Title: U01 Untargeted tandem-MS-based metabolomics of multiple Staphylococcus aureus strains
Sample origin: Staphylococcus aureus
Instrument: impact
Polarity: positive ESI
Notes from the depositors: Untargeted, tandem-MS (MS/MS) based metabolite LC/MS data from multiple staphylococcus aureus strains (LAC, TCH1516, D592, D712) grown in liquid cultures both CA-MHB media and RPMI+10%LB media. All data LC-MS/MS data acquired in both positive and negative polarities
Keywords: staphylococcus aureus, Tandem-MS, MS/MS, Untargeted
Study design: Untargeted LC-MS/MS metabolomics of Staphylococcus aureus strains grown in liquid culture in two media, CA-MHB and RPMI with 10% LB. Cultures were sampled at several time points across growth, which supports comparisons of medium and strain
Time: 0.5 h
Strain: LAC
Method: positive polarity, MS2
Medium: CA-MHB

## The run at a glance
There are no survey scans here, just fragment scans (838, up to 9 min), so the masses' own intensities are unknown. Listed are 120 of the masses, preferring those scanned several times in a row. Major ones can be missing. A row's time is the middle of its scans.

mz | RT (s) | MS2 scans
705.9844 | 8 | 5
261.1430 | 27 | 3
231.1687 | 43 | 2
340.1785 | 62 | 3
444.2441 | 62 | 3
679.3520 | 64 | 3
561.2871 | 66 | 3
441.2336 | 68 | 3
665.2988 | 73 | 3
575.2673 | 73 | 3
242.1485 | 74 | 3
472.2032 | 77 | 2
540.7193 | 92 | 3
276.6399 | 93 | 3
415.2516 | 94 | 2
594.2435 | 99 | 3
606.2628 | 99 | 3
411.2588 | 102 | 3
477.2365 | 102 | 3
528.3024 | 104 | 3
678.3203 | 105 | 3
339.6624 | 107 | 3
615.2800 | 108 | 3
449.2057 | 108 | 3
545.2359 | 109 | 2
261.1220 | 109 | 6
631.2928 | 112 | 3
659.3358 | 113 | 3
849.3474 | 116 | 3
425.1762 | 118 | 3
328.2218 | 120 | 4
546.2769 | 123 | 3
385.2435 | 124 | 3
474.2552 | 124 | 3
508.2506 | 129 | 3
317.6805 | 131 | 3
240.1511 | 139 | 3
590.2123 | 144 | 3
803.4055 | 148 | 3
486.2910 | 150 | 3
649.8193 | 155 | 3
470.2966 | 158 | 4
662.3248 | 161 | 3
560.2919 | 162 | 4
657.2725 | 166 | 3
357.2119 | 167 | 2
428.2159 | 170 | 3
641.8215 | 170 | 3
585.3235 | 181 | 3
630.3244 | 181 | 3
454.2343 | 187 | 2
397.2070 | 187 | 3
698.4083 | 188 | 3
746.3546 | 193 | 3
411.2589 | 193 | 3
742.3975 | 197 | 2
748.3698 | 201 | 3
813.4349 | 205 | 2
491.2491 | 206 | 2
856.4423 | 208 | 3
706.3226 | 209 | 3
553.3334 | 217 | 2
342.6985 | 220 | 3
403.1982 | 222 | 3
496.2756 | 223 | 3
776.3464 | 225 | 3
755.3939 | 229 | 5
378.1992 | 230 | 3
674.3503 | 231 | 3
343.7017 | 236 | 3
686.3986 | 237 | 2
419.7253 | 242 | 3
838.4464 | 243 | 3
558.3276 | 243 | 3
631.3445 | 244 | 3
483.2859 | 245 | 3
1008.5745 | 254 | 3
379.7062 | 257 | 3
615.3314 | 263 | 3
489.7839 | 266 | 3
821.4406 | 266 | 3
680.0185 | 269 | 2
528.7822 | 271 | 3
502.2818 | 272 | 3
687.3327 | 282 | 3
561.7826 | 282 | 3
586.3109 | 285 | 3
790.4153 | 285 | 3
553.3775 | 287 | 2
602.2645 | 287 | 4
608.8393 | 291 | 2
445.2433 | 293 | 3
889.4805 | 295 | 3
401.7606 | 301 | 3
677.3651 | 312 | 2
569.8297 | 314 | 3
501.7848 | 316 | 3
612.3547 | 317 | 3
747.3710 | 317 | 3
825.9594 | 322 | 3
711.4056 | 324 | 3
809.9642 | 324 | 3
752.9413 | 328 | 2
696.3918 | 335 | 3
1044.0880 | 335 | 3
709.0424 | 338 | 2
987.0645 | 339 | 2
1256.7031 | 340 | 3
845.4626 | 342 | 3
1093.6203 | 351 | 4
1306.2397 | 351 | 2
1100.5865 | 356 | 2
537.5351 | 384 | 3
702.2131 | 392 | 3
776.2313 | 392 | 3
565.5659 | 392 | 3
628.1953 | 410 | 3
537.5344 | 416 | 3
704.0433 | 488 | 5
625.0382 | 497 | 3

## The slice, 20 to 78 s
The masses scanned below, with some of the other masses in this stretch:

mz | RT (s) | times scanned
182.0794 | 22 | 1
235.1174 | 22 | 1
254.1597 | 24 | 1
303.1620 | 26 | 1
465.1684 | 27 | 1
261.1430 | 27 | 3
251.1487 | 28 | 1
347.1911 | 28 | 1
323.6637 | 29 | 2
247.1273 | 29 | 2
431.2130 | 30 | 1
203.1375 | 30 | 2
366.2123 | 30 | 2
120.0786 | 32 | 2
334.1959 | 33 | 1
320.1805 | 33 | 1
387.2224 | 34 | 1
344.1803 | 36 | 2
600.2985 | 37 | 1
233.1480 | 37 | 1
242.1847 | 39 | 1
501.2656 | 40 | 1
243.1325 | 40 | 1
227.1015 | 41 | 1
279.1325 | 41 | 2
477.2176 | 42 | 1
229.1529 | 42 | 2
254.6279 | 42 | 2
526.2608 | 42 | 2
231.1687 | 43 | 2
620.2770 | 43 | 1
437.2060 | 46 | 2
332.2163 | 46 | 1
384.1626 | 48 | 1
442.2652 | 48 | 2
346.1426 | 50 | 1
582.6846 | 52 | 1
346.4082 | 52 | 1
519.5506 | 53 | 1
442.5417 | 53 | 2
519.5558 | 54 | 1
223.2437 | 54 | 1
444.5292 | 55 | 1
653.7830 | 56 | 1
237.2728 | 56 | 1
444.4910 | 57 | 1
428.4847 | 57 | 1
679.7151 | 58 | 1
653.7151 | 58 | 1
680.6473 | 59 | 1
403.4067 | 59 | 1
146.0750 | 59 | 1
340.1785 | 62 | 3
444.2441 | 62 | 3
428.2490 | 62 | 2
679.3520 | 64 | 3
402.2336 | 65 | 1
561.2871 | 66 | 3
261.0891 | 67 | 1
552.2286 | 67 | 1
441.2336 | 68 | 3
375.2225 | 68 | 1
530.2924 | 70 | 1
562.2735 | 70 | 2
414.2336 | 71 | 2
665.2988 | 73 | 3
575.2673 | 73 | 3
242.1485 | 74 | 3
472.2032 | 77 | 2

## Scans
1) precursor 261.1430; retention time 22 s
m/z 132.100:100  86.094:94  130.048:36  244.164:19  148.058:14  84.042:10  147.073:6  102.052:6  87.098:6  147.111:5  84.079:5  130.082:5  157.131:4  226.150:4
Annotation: The ion is C11H21N2O5+. A better scan would help confirm this.

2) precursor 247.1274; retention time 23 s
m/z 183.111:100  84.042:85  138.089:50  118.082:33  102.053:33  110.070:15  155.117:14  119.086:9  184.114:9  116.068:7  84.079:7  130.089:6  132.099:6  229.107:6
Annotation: The ion is C10H19N2O5+. A better scan would help confirm this.

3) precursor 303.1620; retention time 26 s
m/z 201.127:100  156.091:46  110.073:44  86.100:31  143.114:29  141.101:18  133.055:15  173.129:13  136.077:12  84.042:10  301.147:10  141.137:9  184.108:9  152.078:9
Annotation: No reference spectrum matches. No formula scored well.

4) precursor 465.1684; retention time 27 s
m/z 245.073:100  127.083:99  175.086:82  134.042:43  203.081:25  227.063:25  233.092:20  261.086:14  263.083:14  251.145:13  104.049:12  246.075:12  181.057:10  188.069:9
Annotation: Assigned ions: 261.086 C5H17N4O6S+, 233.092 C12H13N2O3+, 203.081 C11H11N2O2+, 175.086 C10H11N2O+. Likely formula C17H28N4O9S ([M+H]+, ion C17H29N4O9S+). Class: Polypeptides.
Possible structures for C17H28N4O9S [M+H]+ (probability): CSCCC(NC(=O)C(C)N)C(=O)NC(CCC(=O)O)C(=O)NC(CC(=O)O)C(=O)O (in silico) (0.22); other (0.78)

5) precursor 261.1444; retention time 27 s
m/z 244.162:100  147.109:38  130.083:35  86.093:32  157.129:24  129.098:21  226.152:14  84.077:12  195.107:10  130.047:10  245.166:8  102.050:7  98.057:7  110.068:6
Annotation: The ion is C11H21N2O5+. A better scan would help confirm this. Some main peaks are unassigned, so the spectrum may be mixed.

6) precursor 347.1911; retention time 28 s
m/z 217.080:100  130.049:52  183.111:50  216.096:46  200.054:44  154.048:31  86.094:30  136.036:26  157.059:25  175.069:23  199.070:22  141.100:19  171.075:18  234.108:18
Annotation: Likely formula C14H26N4O6 ([M+H]+, ion C14H27N4O6+). Class: Polypeptides.
Possible structures for C14H26N4O6 [M+H]+ (probability): Ile-Asn-Thr, CCC(C)C(N)C(=O)NC(CC(N)=O)C(=O)NC(C(=O)O)C(C)O (0.10); Leu-Asn-Thr, CC(C)CC(N)C(=O)NC(CC(N)=O)C(=O)NC(C(=O)O)C(C)O (0.08); other (0.82)

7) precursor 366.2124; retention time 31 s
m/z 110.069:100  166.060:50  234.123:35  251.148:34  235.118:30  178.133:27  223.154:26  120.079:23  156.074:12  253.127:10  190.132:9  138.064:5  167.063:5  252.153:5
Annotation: Likely formula C17H27N5O4 ([M+H]+, ion C17H28N5O4+).
Possible structures for C17H27N5O4 [M+H]+ (probability): CC(C)CC(N)C(=O)NC(Cc1cnc[nH]1)C(=O)N1CCCC1C(=O)O (0.47); CCC(C)C(N)C(=O)NC(Cc1cnc[nH]1)C(=O)N1CCCC1C(=O)O (0.11); other (0.42)

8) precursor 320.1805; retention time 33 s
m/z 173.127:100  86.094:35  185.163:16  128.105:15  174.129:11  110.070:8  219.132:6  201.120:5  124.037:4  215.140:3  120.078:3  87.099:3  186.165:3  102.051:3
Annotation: Assigned product ions: 219.132 C9H19N2O4+, 185.163 C10H21N2O+, 173.127 C8H17N2O2+, 110.070 C5H8N3+. Likely formula C13H25N3O6 ([M+H]+, ion C13H26N3O6+).
Possible structures for C13H25N3O6 [M+H]+ (probability): Ser-Leu-Thr, CC(C)CC(NC(=O)C(N)CO)C(=O)NC(C(=O)O)C(C)O (0.06); Ser-Ile-Thr, CCC(C)C(NC(=O)C(N)CO)C(=O)NC(C(=O)O)C(C)O (0.04); other (0.90)

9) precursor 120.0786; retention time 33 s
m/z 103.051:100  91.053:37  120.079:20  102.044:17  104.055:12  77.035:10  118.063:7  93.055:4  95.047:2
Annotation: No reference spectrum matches. Tentative formulas, best first: C6H11NNa+ 0.13. Losses from the precursor: NH3 to 103.051.

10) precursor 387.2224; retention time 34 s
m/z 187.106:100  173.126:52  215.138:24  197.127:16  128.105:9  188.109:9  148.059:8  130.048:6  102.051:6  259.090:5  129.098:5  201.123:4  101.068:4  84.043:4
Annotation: Likely formula C17H30N4O6 ([M+H]+, ion C17H31N4O6+). Class: Polypeptides.
Possible structures for C17H30N4O6 [M+H]+ (probability): CCC(C)C(NC(=O)C(N)CO)C(=O)N1CCCC1C(=O)NC(C)C(=O)O (in silico) (0.08); CC(C)CC(NC(=O)C(N)CO)C(=O)N1CCCC1C(=O)NC(C)C(=O)O (in silico) (0.07); CC(NC(=O)C1CCCN1C(=O)C(NC(=O)C(N)C(C)O)C(C)C)C(=O)O (in silico) (0.03); other (0.82)

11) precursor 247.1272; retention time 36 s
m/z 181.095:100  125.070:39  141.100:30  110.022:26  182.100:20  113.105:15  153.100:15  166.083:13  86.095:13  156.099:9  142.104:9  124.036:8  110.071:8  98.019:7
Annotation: Peaks explained: 181.095 C9H13N2O2+, 125.070 C6H9N2O+, 110.022 C5H4NO2+. The ion is C10H19N2O5+. May be an in-source fragment.

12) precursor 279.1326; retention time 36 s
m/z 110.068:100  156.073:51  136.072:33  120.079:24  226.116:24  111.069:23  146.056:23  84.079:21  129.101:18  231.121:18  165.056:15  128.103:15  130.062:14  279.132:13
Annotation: The ion is C14H19N2O4+. A better scan would help confirm this.

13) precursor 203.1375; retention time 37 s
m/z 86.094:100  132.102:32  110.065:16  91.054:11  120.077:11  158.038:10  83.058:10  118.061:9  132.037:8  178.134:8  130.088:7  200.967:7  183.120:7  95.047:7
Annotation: The ion is C9H19N2O3+. A better scan would help confirm this. Some main peaks are unassigned, so the spectrum may be mixed.

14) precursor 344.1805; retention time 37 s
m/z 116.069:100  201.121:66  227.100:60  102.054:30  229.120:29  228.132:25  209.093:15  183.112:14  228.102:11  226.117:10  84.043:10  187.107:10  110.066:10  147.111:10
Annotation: Fragments: 227.100 C10H15N2O4+, 201.121 C9H17N2O3+, 116.069 C5H10NO2+. [M+H]+ of C15H25N3O6; a weak lead is Val-Glu-Pro, CC(C)C(N)C(=O)NC(CCC(=O)O)C(=O)N1CCCC1C(=O)O or something close to it. Class: Carboxylic acids and derivatives.

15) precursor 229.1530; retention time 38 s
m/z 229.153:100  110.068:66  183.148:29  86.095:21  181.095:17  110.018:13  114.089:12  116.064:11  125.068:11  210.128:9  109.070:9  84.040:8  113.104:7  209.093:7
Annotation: The ion is C11H21N2O3+. A better scan would help confirm this.

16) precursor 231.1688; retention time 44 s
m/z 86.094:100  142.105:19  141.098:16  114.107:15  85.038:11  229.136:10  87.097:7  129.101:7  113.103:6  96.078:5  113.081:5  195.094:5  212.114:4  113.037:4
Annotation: The ion is C11H23N2O3+. A better scan would help confirm this. Some main peaks are unassigned, so the spectrum may be mixed.

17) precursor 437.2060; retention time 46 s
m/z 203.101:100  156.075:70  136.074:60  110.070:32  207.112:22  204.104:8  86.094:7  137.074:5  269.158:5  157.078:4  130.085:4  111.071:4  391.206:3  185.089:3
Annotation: Likely formula C20H28N4O7 ([M+H]+, ion C20H29N4O7+). A better scan would help confirm this.
Possible structures for C20H28N4O7 [M+H]+ (probability): CC(NC(=O)C(N)Cc1ccc(O)cc1)C(=O)N1CCCC1C(=O)NC(CO)C(=O)O (in silico) (0.10); other (0.90)

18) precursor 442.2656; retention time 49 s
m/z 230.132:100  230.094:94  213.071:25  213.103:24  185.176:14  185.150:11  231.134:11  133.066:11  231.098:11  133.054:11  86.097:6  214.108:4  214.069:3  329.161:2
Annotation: Likely formula C20H35N5O6 ([M+H]+, ion C20H36N5O6+). A better scan would help confirm this.
Possible structures for C20H35N5O6 [M+H]+ (probability): CCC(C)C(N)C(=O)NC(C(=O)N1CCCC1C(=O)NC(CC(N)=O)C(=O)O)C(C)C (in silico) (0.09); CC(C)CC(N)C(=O)NC(C(=O)N1CCCC1C(=O)NC(CC(N)=O)C(=O)O)C(C)C (in silico) (0.06); other (0.85)

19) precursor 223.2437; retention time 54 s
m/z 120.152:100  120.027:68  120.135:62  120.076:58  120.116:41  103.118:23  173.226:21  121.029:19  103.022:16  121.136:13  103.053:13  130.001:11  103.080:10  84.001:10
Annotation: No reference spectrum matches. No formula scored well.

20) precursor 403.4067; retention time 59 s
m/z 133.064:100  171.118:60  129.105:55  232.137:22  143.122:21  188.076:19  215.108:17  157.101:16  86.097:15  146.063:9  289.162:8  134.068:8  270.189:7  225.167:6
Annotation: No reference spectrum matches. No formula scored well. Fragments with one fitting formula: 157.101 C12H13+, 86.097 C5H12N+.

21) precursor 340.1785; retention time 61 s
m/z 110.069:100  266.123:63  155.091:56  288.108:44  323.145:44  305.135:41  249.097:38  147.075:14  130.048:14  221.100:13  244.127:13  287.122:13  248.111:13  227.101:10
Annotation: Likely metal adduct ion.

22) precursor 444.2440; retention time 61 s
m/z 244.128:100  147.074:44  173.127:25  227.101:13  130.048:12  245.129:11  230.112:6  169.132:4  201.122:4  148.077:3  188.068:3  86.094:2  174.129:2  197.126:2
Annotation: Likely formula C19H33N5O7 ([M+H]+, ion C19H34N5O7+).
Possible structures for C19H33N5O7 [M+H]+ (probability): CCC(C)C(NC(=O)C(N)CO)C(=O)N1CCCC1C(=O)NC(CCC(N)=O)C(=O)O (in silico) (0.13); CC(C)CC(NC(=O)C(N)CO)C(=O)N1CCCC1C(=O)NC(CCC(N)=O)C(=O)O (in silico) (0.06); other (0.81)

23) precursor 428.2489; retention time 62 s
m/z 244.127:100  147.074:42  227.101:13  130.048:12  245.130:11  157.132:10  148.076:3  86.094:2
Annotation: Peaks explained: 244.127 C10H18N3O4+, 227.101 C10H15N2O4+. Likely formula C19H33N5O6 ([M+H]+, ion C19H34N5O6+). Class: Polypeptides.
Possible structures for C19H33N5O6 [M+H]+ (probability): CCC(C)C(NC(=O)C(C)N)C(=O)N1CCCC1C(=O)NC(CCC(N)=O)C(=O)O (in silico) (0.14); CC(C)CC(NC(=O)C(C)N)C(=O)N1CCCC1C(=O)NC(CCC(N)=O)C(=O)O (in silico) (0.09); other (0.77)

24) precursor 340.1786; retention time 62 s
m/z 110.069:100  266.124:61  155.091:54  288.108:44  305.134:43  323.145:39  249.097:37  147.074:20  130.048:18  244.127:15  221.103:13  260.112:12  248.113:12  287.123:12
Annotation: Likely metal adduct ion.

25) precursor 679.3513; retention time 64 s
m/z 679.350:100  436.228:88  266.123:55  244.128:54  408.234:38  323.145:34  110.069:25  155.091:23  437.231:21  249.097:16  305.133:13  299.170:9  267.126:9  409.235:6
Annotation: Likely formula C29H46N10O9 ([M+H]+, ion C29H47N10O9+).
Possible structures for C29H46N10O9 [M+H]+ (probability): CC(C)CC(NC(=O)CNC(=O)C(CCC(N)=O)NC(=O)C(N)Cc1cnc[nH]1)C(=O)N1CCCC1C(=O)NC(CCC(N)=O)C(=O)O (0.46); CCC(C)C(NC(=O)CNC(=O)C(CCC(N)=O)NC(=O)C(N)Cc1cnc[nH]1)C(=O)N1CCCC1C(=O)NC(CCC(N)=O)C(=O)O (in silico) (0.05); other (0.49)

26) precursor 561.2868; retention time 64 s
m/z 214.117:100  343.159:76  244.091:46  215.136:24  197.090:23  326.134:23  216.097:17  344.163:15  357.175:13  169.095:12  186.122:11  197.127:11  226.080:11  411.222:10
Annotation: Likely formula C23H40N6O10 ([M+H]+, ion C23H41N6O10+). Class: Carboxylic acids and derivatives.
Possible structures for C23H40N6O10 [M+H]+ (probability): CCC(C)C(NC(=O)C(CCC(=O)O)NC(=O)C(CC(N)=O)NC(=O)C(N)C(C)C)C(=O)NC(CO)C(=O)O (in silico) (0.15); other (0.85)

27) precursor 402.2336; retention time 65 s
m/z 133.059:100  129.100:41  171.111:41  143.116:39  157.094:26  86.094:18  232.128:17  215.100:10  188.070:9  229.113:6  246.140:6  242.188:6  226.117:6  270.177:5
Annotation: Likely formula C17H31N5O6 ([M+H]+, ion C17H32N5O6+). Class: Polypeptides.

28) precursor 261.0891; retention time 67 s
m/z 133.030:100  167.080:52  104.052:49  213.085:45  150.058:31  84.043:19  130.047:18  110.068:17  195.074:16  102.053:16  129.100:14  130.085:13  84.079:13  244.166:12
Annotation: Likely formula C10H16N2O4S ([M+H]+, ion C10H17N2O4S+). Class: Carboxylic acids and derivatives.
Possible structures for C10H16N2O4S [M+H]+ (probability): PyroGlu-Met, CSCCC(NC(=O)C1CCC(=O)N1)C(=O)O (0.36); other (0.64)

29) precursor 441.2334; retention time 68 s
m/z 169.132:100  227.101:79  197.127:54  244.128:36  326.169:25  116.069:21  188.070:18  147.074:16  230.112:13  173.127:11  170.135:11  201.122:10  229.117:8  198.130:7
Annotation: Likely formula C20H32N4O7 ([M+H]+, ion C20H33N4O7+).
Possible structures for C20H32N4O7 [M+H]+ (probability): CC(C)C(NC(=O)C1CCCN1)C(=O)NC(CCC(=O)O)C(=O)N1CCCC1C(=O)O (in silico) (0.14); other (0.86)

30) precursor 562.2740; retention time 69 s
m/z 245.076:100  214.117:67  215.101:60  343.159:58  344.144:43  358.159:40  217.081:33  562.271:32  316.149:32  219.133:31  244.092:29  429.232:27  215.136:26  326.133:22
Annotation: Likely formula C23H39N5O11 ([M+H]+, ion C23H40N5O11+).

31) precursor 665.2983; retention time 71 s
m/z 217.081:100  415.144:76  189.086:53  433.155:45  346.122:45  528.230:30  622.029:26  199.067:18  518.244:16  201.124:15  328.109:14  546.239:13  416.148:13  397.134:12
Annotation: Likely formula C26H44N6O14 ([M+H]+, ion C26H45N6O14+). Class: Polypeptides.

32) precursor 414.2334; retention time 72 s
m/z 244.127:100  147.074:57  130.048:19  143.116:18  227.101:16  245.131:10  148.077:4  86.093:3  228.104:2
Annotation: Likely formula C18H31N5O6 ([M+H]+, ion C18H32N5O6+). Class: Polypeptides.
Possible structures for C18H31N5O6 [M+H]+ (probability): CCC(C)C(NC(=O)CN)C(=O)N1CCCC1C(=O)NC(CCC(N)=O)C(=O)O (in silico) (0.11); CC(C)CC(NC(=O)CN)C(=O)N1CCCC1C(=O)NC(CCC(N)=O)C(=O)O (in silico) (0.05); other (0.84)

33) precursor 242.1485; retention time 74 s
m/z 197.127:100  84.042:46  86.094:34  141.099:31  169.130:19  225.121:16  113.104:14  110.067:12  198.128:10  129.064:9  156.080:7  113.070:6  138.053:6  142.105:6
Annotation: Tentative composition C11H20N3O3+. A better scan would help confirm this.

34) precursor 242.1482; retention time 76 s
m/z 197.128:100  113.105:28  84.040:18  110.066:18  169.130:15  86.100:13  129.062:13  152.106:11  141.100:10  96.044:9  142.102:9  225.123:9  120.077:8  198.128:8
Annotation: Likely formula C11H19N3O3 ([M+H]+, ion C11H20N3O3+). Class: Carboxylic acids and derivatives. A better scan would help confirm this.
Possible structures for C11H19N3O3 [M+H]+ (probability): CC(C)CC1NC(=O)C(CCC(N)=O)NC1=O (0.30); other (0.70)

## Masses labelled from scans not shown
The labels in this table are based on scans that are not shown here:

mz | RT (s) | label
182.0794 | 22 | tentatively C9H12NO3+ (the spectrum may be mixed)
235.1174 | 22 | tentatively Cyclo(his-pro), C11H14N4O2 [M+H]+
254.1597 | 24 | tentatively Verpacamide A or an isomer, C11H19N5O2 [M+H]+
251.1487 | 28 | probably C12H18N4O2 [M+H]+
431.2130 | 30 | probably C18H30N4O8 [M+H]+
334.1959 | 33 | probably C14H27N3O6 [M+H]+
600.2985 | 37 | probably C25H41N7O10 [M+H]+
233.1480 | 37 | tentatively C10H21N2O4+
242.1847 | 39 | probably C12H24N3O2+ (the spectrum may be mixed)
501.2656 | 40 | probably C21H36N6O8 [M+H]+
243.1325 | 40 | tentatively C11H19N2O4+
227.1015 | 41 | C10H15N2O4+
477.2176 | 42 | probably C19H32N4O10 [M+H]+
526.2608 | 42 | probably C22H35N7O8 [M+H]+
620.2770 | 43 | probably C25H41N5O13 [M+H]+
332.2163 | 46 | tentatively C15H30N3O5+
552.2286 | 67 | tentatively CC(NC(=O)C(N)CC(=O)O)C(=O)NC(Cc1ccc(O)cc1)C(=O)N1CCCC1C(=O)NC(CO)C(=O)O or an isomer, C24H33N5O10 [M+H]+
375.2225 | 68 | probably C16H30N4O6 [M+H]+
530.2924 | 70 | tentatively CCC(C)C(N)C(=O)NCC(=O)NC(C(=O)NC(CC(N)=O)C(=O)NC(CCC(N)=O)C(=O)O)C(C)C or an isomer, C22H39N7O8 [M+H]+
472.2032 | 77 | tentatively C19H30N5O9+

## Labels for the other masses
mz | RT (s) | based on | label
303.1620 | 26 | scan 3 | unassigned
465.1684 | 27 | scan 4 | probably C17H28N4O9S [M+H]+
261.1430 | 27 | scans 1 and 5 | probably C11H21N2O5+
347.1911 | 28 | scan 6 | probably C14H26N4O6 [M+H]+
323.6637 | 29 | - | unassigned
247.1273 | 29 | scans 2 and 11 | probably C10H19N2O5+
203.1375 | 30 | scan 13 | probably C9H19N2O3+ (the spectrum may be mixed)
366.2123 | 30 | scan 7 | probably C17H27N5O4 [M+H]+
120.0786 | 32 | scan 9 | unassigned
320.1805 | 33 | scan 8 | probably C13H25N3O6 [M+H]+
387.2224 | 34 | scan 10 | probably C17H30N4O6 [M+H]+
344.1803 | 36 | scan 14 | tentatively Val-Glu-Pro or an isomer, C15H25N3O6 [M+H]+
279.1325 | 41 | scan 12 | probably C14H19N2O4+
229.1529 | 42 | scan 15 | probably C11H21N2O3+
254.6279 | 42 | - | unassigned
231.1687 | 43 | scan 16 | probably C11H23N2O3+ (the spectrum may be mixed)
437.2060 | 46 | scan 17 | probably C20H28N4O7 [M+H]+
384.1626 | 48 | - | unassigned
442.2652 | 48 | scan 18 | probably C20H35N5O6 [M+H]+
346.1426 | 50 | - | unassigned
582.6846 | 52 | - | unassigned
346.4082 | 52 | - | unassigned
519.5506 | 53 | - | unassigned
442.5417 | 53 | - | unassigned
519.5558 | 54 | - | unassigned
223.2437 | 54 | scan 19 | unassigned
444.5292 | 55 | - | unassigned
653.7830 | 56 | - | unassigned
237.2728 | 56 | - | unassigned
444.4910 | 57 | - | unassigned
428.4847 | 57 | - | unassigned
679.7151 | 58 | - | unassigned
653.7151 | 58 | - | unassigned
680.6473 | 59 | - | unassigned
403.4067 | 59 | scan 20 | unassigned
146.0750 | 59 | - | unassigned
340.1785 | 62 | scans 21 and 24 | probably a metal adduct ion
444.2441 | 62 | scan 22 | probably C19H33N5O7 [M+H]+
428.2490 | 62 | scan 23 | probably C19H33N5O6 [M+H]+
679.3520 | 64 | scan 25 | probably C29H46N10O9 [M+H]+
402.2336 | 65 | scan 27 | probably C17H31N5O6 [M+H]+
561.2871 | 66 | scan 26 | probably C23H40N6O10 [M+H]+
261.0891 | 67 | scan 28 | probably C10H16N2O4S [M+H]+
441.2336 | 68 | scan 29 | probably C20H32N4O7 [M+H]+
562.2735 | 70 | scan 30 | probably C23H39N5O11 [M+H]+
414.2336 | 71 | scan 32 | probably C18H31N5O6 [M+H]+
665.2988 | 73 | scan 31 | probably C26H44N6O14 [M+H]+
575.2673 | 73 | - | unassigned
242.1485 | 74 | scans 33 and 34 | probably C11H19N3O3 [M+H]+